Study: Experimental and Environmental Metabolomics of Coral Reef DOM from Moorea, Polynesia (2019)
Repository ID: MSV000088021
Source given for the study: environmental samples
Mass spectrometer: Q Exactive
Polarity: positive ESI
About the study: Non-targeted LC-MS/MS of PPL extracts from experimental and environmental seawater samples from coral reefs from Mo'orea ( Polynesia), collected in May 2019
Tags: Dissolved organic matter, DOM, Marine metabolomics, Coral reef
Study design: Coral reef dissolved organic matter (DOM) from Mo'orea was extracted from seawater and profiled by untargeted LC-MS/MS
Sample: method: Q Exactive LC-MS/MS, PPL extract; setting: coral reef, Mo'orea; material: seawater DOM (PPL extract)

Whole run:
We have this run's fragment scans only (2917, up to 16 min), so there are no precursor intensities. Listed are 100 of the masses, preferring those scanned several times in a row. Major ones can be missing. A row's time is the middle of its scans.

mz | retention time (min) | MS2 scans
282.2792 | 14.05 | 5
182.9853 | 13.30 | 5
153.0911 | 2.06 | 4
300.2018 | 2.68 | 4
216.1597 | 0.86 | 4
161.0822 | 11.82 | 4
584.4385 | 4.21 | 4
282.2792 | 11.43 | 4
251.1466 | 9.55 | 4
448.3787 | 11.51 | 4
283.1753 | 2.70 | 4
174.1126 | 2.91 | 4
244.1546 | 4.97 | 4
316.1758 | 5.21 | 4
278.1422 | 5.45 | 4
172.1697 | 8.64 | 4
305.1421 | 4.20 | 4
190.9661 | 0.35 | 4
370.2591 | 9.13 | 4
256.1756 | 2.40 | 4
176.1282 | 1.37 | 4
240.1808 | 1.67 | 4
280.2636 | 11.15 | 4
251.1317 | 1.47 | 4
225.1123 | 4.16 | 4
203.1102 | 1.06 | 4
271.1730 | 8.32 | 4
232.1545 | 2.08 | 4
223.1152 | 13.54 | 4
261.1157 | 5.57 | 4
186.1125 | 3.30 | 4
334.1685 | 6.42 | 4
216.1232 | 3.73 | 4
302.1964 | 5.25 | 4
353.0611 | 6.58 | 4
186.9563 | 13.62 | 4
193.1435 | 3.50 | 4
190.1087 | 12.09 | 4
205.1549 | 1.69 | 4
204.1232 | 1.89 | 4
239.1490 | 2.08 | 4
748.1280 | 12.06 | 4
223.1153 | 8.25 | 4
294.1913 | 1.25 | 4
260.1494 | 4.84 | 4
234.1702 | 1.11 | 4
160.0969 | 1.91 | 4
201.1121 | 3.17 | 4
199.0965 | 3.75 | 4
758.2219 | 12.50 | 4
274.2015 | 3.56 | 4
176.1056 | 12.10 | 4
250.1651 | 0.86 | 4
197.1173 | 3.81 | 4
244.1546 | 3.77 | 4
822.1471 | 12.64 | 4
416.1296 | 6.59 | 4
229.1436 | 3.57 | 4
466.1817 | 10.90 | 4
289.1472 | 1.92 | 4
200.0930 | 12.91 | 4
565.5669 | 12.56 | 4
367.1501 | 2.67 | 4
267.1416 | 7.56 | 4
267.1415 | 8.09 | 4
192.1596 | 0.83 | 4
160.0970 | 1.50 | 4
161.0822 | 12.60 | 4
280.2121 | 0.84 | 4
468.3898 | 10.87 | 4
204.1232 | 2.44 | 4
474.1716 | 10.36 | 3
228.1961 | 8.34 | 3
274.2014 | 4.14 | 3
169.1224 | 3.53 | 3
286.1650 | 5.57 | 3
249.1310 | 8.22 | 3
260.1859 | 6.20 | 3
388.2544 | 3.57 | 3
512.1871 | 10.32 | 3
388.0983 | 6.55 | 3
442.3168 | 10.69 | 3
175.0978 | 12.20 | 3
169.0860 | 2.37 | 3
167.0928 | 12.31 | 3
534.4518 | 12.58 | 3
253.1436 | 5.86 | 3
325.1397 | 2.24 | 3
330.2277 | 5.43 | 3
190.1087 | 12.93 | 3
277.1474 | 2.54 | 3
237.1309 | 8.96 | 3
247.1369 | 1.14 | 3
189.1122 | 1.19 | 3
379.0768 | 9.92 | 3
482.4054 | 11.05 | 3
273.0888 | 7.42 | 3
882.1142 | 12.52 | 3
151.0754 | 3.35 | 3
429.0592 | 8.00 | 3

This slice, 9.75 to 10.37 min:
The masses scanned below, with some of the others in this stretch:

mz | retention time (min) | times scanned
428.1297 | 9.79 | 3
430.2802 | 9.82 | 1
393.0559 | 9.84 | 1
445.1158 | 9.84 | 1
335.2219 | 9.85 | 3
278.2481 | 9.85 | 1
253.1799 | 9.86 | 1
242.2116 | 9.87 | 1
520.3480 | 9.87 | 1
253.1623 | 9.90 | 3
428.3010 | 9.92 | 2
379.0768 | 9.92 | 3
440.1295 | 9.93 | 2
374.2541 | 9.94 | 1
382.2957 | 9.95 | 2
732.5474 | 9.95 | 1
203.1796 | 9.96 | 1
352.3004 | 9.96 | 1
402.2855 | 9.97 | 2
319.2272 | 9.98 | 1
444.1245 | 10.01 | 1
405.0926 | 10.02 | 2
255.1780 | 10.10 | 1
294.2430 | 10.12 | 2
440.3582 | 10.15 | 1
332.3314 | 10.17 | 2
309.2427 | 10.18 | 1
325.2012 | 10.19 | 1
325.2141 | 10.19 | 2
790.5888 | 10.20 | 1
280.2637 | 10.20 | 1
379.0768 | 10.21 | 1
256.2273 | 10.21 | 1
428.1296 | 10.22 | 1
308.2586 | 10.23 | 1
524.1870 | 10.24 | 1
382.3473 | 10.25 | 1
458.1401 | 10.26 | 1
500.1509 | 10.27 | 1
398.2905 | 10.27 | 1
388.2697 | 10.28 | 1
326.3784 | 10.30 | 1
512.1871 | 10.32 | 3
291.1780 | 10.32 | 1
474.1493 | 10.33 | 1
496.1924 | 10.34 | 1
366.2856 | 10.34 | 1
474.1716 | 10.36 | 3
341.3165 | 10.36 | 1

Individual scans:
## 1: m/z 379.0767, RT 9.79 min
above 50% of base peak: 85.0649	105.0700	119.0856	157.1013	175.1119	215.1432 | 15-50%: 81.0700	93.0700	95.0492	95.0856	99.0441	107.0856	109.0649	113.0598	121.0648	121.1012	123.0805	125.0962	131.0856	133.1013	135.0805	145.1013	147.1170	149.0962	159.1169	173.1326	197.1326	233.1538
By mass alone: 173.1326 C13H17+, 159.1169 C12H15+, 157.1013 C12H13+, 147.1170 C11H15+, 145.1013 C11H13+, 131.0856 C10H11+, 125.0962 C8H13O+, 121.0648 C8H9O+, 119.0856 C9H11+, 113.0598 C6H9O2+, 109.0649 C7H9O+, 107.0856 C8H11+, 105.0700 C8H9+, 99.0441 C5H7O2+, 95.0856 C7H11+, 95.0492 C6H7O+, 93.0700 C7H9+, 85.0649 C5H9O+, 81.0700 C6H9+. No formula scored well. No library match.

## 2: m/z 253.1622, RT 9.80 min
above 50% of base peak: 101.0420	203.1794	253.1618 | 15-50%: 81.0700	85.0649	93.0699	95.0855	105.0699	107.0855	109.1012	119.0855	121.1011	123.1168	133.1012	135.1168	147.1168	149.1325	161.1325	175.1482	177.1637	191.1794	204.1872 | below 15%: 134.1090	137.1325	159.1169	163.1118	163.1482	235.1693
Level 4: C15H24OS | [M+H]+.
Peak assignments: 253.1618 = C15H25OS+ precursor | 204.1872 = C15H24+• | 203.1794 = C15H23+ (loss of H2OS) | 191.1794 = C14H23+ (loss of CH2OS) | 177.1637 = C13H21+ (loss of C2H4OS) | 175.1482 = C13H19+ (loss of C2H6OS) | 163.1482 = C12H19+ (loss of C3H6OS) | 163.1118 = C11H15O+ (loss of C4H10S) | 161.1325 = C12H17+ (loss of C3H8OS) | 159.1169 = C12H15+ | 149.1325 = C11H17+ | 147.1168 = C11H15+ | 137.1325 = C10H17+ | 135.1168 = C10H15+ | 134.1090 = C10H14+• | 123.1168 = C9H15+ | 119.0855 = C9H11+ | 109.1012 = C8H13+ | 107.0855 = C8H11+ | 105.0699 = C8H9+ | 101.0420 = C5H9S+ | 95.0855 = C7H11+ | 93.0699 = C7H9+ | 85.0649 = C5H9O+ | 81.0700 = C6H9+

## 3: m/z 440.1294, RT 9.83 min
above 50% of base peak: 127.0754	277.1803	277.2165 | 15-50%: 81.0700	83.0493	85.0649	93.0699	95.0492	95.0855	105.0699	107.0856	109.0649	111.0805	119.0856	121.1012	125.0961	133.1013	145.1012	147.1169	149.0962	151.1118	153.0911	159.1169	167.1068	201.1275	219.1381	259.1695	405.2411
By mass alone: 159.1169 C12H15+, 153.0911 C9H13O2+, 151.1118 C10H15O+, 147.1169 C11H15+, 145.1012 C11H13+, 127.0754 C7H11O2+, 125.0961 C8H13O+, 119.0856 C9H11+, 111.0805 C7H11O+, 109.0649 C7H9O+, 107.0856 C8H11+, 105.0699 C8H9+, 95.0855 C7H11+, 95.0492 C6H7O+, 93.0699 C7H9+, 85.0649 C5H9O+, 83.0493 C5H7O+, 81.0700 C6H9+. No formula scored well. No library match.

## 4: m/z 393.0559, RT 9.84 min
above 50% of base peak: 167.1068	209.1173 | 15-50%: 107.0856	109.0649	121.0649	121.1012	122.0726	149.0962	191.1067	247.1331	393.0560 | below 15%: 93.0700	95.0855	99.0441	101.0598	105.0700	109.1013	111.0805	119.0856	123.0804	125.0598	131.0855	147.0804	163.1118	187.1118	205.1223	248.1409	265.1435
By mass alone: 167.1068 C10H15O2+, 163.1118 C11H15O+, 131.0855 C10H11+, 125.0598 C7H9O2+, 121.0649 C8H9O+, 119.0856 C9H11+, 111.0805 C7H11O+, 109.1013 C8H13+, 109.0649 C7H9O+, 107.0856 C8H11+, 105.0700 C8H9+, 101.0598 C5H9O2+, 99.0441 C5H7O2+, 95.0855 C7H11+, 93.0700 C7H9+. Ranked ion formulas (unconfirmed): C16H18BrN4O3+ 0.13; C19H18ClO5S+ 0.10. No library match.

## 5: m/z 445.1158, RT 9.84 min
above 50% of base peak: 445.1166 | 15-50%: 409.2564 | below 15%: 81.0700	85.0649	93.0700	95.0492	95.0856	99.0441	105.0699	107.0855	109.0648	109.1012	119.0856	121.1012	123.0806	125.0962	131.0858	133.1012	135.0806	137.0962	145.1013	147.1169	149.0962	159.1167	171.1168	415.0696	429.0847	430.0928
By mass alone: 171.1168 C13H15+, 159.1167 C12H15+, 147.1169 C11H15+, 145.1013 C11H13+, 137.0962 C9H13O+, 131.0858 C10H11+, 125.0962 C8H13O+, 119.0856 C9H11+, 109.1012 C8H13+, 109.0648 C7H9O+, 107.0855 C8H11+, 105.0699 C8H9+, 99.0441 C5H7O2+, 95.0856 C7H11+, 95.0492 C6H7O+, 93.0700 C7H9+, 85.0649 C5H9O+, 81.0700 C6H9+. No formula scored well. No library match.

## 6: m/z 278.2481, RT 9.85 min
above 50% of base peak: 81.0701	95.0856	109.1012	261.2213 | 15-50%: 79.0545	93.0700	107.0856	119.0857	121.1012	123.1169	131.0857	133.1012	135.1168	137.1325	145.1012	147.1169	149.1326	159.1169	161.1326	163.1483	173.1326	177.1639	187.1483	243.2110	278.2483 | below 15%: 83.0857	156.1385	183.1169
Probably FA 18:3 amide, C18H31NO, as [M+H]+.
Peak assignments: 278.2483 = C18H32NO+ precursor | 261.2213 = C18H29O+ (loss of NH3) | 243.2110 = C18H27+ (loss of H2O + NH3) | 177.1639 = C13H21+ | 163.1483 = C12H19+ | 161.1326 = C12H17+ | 156.1385 = C9H18NO+ | 149.1326 = C11H17+ | 147.1169 = C11H15+ | 145.1012 = C11H13+ | 137.1325 = C10H17+ | 135.1168 = C10H15+ | 131.0857 = C10H11+ | 123.1169 = C9H15+ | 119.0857 = C9H11+ | 109.1012 = C8H13+ | 107.0856 = C8H11+ | 95.0856 = C7H11+ | 93.0700 = C7H9+ | 83.0857 = C6H11+ | 81.0701 = C6H9+ | 79.0545 = C6H7+

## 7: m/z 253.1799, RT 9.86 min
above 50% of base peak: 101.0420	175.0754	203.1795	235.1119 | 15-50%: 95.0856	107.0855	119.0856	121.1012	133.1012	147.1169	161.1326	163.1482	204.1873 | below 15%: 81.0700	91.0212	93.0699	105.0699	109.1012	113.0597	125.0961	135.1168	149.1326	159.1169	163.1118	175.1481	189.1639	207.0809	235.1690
C15H25O3+; most likely C15H24O3 as [M+H]+. No structure assigned.

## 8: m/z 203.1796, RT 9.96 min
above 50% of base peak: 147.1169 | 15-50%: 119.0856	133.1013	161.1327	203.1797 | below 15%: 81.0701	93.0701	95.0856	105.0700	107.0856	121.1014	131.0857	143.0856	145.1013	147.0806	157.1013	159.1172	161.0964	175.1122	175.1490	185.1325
The ion is C15H23+.
Peak assignments: 203.1797 = C15H23+ precursor | 175.1490 = C13H19+ (loss of C2H4) | 161.1327 = C12H17+ (loss of C3H6) | 159.1172 = C12H15+ (loss of C3H8) | 147.1169 = C11H15+ (loss of C4H8) | 145.1013 = C11H13+ (loss of C4H10) | 131.0857 = C10H11+ (loss of C5H12) | 119.0856 = C9H11+ (loss of C6H12) | 107.0856 = C8H11+ (loss of C7H12) | 105.0700 = C8H9+ (loss of C7H14) | 95.0856 = C7H11+ | 93.0701 = C7H9+ | 81.0701 = C6H9+

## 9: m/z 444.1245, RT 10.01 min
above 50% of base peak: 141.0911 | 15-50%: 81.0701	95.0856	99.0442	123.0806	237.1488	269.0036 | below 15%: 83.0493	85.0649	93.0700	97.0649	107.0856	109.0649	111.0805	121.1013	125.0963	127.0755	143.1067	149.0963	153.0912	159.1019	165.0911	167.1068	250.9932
By mass alone: 167.1068 C10H15O2+, 153.0912 C9H13O2+, 141.0911 C8H13O2+, 127.0755 C7H11O2+, 125.0963 C8H13O+, 109.0649 C7H9O+, 107.0856 C8H11+, 99.0442 C5H7O2+, 97.0649 C6H9O+, 95.0856 C7H11+, 93.0700 C7H9+, 85.0649 C5H9O+, 81.0701 C6H9+. Ranked ion formulas (unconfirmed): C17H22N3O11+ 0.19. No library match.

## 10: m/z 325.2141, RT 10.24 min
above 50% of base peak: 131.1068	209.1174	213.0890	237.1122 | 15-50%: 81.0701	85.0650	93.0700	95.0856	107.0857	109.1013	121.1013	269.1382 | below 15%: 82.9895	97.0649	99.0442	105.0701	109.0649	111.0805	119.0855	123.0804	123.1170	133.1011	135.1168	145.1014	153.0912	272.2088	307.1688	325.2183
Tentative composition C15H34O5P+. A better scan would help confirm this.
Peak assignments: 213.0890 = C7H18O5P+ | 153.0912 = C9H13O2+ | 145.1014 = C11H13+ | 135.1168 = C10H15+ | 131.1068 = C7H15O2+ | 123.1170 = C9H15+ | 119.0855 = C9H11+ | 111.0805 = C7H11O+ | 109.1013 = C8H13+ | 109.0649 = C7H9O+ | 107.0857 = C8H11+ | 105.0701 = C8H9+ | 99.0442 = C5H7O2+ | 97.0649 = C6H9O+ | 95.0856 = C7H11+ | 93.0700 = C7H9+ | 85.0650 = C5H9O+ | 82.9895 = H4O3P+ | 81.0701 = C6H9+

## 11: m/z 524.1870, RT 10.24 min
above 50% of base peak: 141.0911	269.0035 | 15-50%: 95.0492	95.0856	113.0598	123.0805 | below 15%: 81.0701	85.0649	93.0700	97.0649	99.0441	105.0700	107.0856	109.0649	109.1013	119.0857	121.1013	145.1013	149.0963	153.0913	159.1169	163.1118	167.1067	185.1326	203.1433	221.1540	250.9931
By mass alone: 145.1013 C11H13+, 141.0911 C8H13O2+, 113.0598 C6H9O2+, 109.0649 C7H9O+, 107.0856 C8H11+, 97.0649 C6H9O+, 95.0856 C7H11+, 95.0492 C6H7O+, 93.0700 C7H9+, 85.0649 C5H9O+, 81.0701 C6H9+. Ranked ion formulas (unconfirmed): C25H35NO7PS+ 0.09. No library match.

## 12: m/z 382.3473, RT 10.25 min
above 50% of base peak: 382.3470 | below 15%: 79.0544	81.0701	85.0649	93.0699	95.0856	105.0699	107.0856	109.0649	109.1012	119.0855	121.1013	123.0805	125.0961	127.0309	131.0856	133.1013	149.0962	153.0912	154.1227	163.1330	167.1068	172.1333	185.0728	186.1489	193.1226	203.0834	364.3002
By mass alone: 172.1333 C9H18NO2+, 163.1330 C8H19O3+, 154.1227 C9H16NO+, 153.0912 C9H13O2+, 131.0856 C10H11+, 125.0961 C8H13O+, 119.0855 C9H11+, 109.1012 C8H13+, 109.0649 C7H9O+, 107.0856 C8H11+, 105.0699 C8H9+, 95.0856 C7H11+, 93.0699 C7H9+, 85.0649 C5H9O+, 81.0701 C6H9+, 79.0544 C6H7+. No formula scored well. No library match.

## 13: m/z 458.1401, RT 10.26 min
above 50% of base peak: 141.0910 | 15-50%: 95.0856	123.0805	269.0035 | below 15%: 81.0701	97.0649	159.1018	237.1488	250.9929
By mass alone: 159.1018 C8H15O3+, 141.0910 C8H13O2+, 97.0649 C6H9O+, 95.0856 C7H11+, 81.0701 C6H9+. Ranked ion formulas (unconfirmed): C18H24N3O11+ 0.22. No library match.

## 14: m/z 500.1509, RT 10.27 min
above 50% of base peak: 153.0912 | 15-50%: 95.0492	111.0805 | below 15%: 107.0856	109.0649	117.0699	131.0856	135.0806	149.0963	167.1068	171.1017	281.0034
By mass alone: 171.1017 C9H15O3+, 153.0912 C9H13O2+, 117.0699 C9H9+, 111.0805 C7H11O+, 107.0856 C8H11+, 95.0492 C6H7O+. Ranked ion formulas (unconfirmed): C20H26N3O12+ 0.14. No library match.

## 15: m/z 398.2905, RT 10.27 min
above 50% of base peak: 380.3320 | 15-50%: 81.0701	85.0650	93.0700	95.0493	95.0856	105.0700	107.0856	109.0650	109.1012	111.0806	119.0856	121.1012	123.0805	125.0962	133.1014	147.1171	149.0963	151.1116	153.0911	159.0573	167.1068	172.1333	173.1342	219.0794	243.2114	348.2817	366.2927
Tentative composition C22H40NO5+.
Peak assignments: 172.1333 = C9H18NO2+ | 167.1068 = C10H15O2+ | 153.0911 = C9H13O2+ | 151.1116 = C10H15O+ | 147.1171 = C11H15+ | 125.0962 = C8H13O+ | 119.0856 = C9H11+ | 111.0806 = C7H11O+ | 109.1012 = C8H13+ | 109.0650 = C7H9O+ | 107.0856 = C8H11+ | 105.0700 = C8H9+ | 95.0856 = C7H11+ | 95.0493 = C6H7O+ | 93.0700 = C7H9+ | 85.0650 = C5H9O+ | 81.0701 = C6H9+

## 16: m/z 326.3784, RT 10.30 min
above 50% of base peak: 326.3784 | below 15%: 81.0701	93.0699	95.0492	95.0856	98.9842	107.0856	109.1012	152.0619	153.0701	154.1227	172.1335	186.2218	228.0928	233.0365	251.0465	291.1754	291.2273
The ion is C22H48N+.

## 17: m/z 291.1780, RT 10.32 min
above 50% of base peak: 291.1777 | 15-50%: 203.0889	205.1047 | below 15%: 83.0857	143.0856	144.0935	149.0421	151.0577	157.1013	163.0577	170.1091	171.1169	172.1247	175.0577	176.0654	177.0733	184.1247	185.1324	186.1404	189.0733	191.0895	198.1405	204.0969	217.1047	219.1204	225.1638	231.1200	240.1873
Tentative composition C18H27OS+. A better scan would help confirm this.
Peak assignments: 291.1777 = C18H27OS+ precursor | 240.1873 = C18H24+• | 231.1200 = C15H19S+ (loss of C3H8O) | 225.1638 = C17H21+ | 219.1204 = C14H19S+ (loss of C4H8O) | 217.1047 = C14H17S+ (loss of C4H10O) | 205.1047 = C13H17S+ (loss of C5H10O) | 204.0969 = C13H16S+• | 203.0889 = C13H15S+ (loss of C5H12O) | 191.0895 = C12H15S+ | 189.0733 = C12H13S+ | 186.1404 = C14H18+• | 185.1324 = C14H17+ | 184.1247 = C14H16+• | 177.0733 = C11H13S+ | 175.0577 = C11H11S+ | 172.1247 = C13H16+• | 171.1169 = C13H15+ | 170.1091 = C13H14+• | 163.0577 = C10H11S+ | 157.1013 = C12H13+ | 151.0577 = C9H11S+ | 149.0421 = C9H9S+ | 143.0856 = C11H11+ | 83.0857 = C6H11+

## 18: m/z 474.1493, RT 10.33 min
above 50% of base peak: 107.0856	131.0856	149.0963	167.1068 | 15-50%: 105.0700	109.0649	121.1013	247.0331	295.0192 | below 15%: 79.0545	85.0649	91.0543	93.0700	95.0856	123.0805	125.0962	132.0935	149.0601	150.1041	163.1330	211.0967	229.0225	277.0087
By mass alone: 167.1068 C10H15O2+, 163.1330 C8H19O3+, 131.0856 C10H11+, 109.0649 C7H9O+, 107.0856 C8H11+, 105.0700 C8H9+, 93.0700 C7H9+, 91.0543 C7H7+, 85.0649 C5H9O+, 79.0545 C6H7+. No formula scored well. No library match.

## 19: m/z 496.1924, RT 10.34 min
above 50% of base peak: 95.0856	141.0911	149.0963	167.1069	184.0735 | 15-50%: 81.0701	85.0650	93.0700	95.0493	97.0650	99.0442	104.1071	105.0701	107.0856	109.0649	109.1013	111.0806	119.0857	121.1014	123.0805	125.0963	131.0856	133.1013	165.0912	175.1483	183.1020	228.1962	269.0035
By mass alone: 167.1069 C10H15O2+, 165.0912 C10H13O2+, 141.0911 C8H13O2+, 131.0856 C10H11+, 125.0963 C8H13O+, 119.0857 C9H11+, 111.0806 C7H11O+, 109.1013 C8H13+, 109.0649 C7H9O+, 107.0856 C8H11+, 105.0701 C8H9+, 104.1071 C5H14NO+, 99.0442 C5H7O2+, 97.0650 C6H9O+, 95.0856 C7H11+, 95.0493 C6H7O+, 93.0700 C7H9+, 85.0650 C5H9O+, 81.0701 C6H9+. Possible markers: 104.1071 (choline). Ranked ion formulas (unconfirmed): C22H30N3O10+ 0.33. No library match.

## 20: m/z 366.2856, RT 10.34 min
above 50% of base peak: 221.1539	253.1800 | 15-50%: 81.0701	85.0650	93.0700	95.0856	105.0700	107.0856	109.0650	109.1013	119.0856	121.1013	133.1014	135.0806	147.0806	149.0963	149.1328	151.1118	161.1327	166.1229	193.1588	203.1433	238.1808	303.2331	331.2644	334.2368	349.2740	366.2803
Tentative composition C18H40NO6+. A better scan would help confirm this.
Peak assignments: 253.1800 = C15H25O3+ | 193.1588 = C13H21O+ | 166.1229 = C10H16NO+ | 161.1327 = C12H17+ | 151.1118 = C10H15O+ | 149.1328 = C11H17+ | 147.0806 = C10H11O+ | 119.0856 = C9H11+ | 109.1013 = C8H13+ | 109.0650 = C7H9O+ | 107.0856 = C8H11+ | 105.0700 = C8H9+ | 95.0856 = C7H11+ | 93.0700 = C7H9+ | 85.0650 = C5H9O+ | 81.0701 = C6H9+

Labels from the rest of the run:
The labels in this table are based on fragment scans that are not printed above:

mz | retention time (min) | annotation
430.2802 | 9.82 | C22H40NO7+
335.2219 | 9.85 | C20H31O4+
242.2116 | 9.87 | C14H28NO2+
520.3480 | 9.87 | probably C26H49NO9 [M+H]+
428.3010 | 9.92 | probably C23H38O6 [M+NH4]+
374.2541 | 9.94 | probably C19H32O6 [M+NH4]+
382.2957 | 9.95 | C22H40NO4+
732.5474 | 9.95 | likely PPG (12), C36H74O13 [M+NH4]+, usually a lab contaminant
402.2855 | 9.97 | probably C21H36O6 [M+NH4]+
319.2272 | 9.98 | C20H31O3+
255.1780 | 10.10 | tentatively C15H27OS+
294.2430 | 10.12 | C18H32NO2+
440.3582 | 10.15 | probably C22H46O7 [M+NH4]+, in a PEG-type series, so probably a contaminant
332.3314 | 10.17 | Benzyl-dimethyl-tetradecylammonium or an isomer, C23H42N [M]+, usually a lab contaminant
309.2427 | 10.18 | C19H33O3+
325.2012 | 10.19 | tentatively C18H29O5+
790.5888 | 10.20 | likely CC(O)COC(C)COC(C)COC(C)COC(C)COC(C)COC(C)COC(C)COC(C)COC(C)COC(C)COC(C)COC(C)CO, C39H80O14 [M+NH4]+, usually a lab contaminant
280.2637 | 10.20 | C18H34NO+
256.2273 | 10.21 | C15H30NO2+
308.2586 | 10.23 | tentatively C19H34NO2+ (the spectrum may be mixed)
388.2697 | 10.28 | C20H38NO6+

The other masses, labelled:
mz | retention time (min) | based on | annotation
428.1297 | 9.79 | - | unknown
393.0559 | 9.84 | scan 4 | unknown
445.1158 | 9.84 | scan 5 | unknown
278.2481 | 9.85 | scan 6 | likely FA 18:3 amide, C18H31NO [M+H]+
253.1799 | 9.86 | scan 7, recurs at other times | probably C15H24O3 [M+H]+ (perhaps background, or a peak's tail)
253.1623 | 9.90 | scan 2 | probably C15H24OS [M+H]+
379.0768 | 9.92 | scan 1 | unknown
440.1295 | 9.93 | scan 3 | unknown
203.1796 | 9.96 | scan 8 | C15H23+
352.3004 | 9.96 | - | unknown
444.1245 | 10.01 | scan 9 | unknown
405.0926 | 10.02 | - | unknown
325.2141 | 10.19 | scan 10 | tentatively C15H34O5P+
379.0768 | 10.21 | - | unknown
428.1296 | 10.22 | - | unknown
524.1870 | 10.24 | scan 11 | unknown
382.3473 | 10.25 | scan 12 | unknown
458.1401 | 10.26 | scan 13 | unknown
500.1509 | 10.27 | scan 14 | unknown
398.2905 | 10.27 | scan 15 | tentatively C22H40NO5+
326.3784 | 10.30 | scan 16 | probably C22H48N+
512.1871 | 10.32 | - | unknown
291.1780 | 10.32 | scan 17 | tentatively C18H27OS+
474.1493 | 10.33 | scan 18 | unknown
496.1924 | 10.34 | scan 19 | unknown
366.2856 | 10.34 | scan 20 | tentatively C18H40NO6+
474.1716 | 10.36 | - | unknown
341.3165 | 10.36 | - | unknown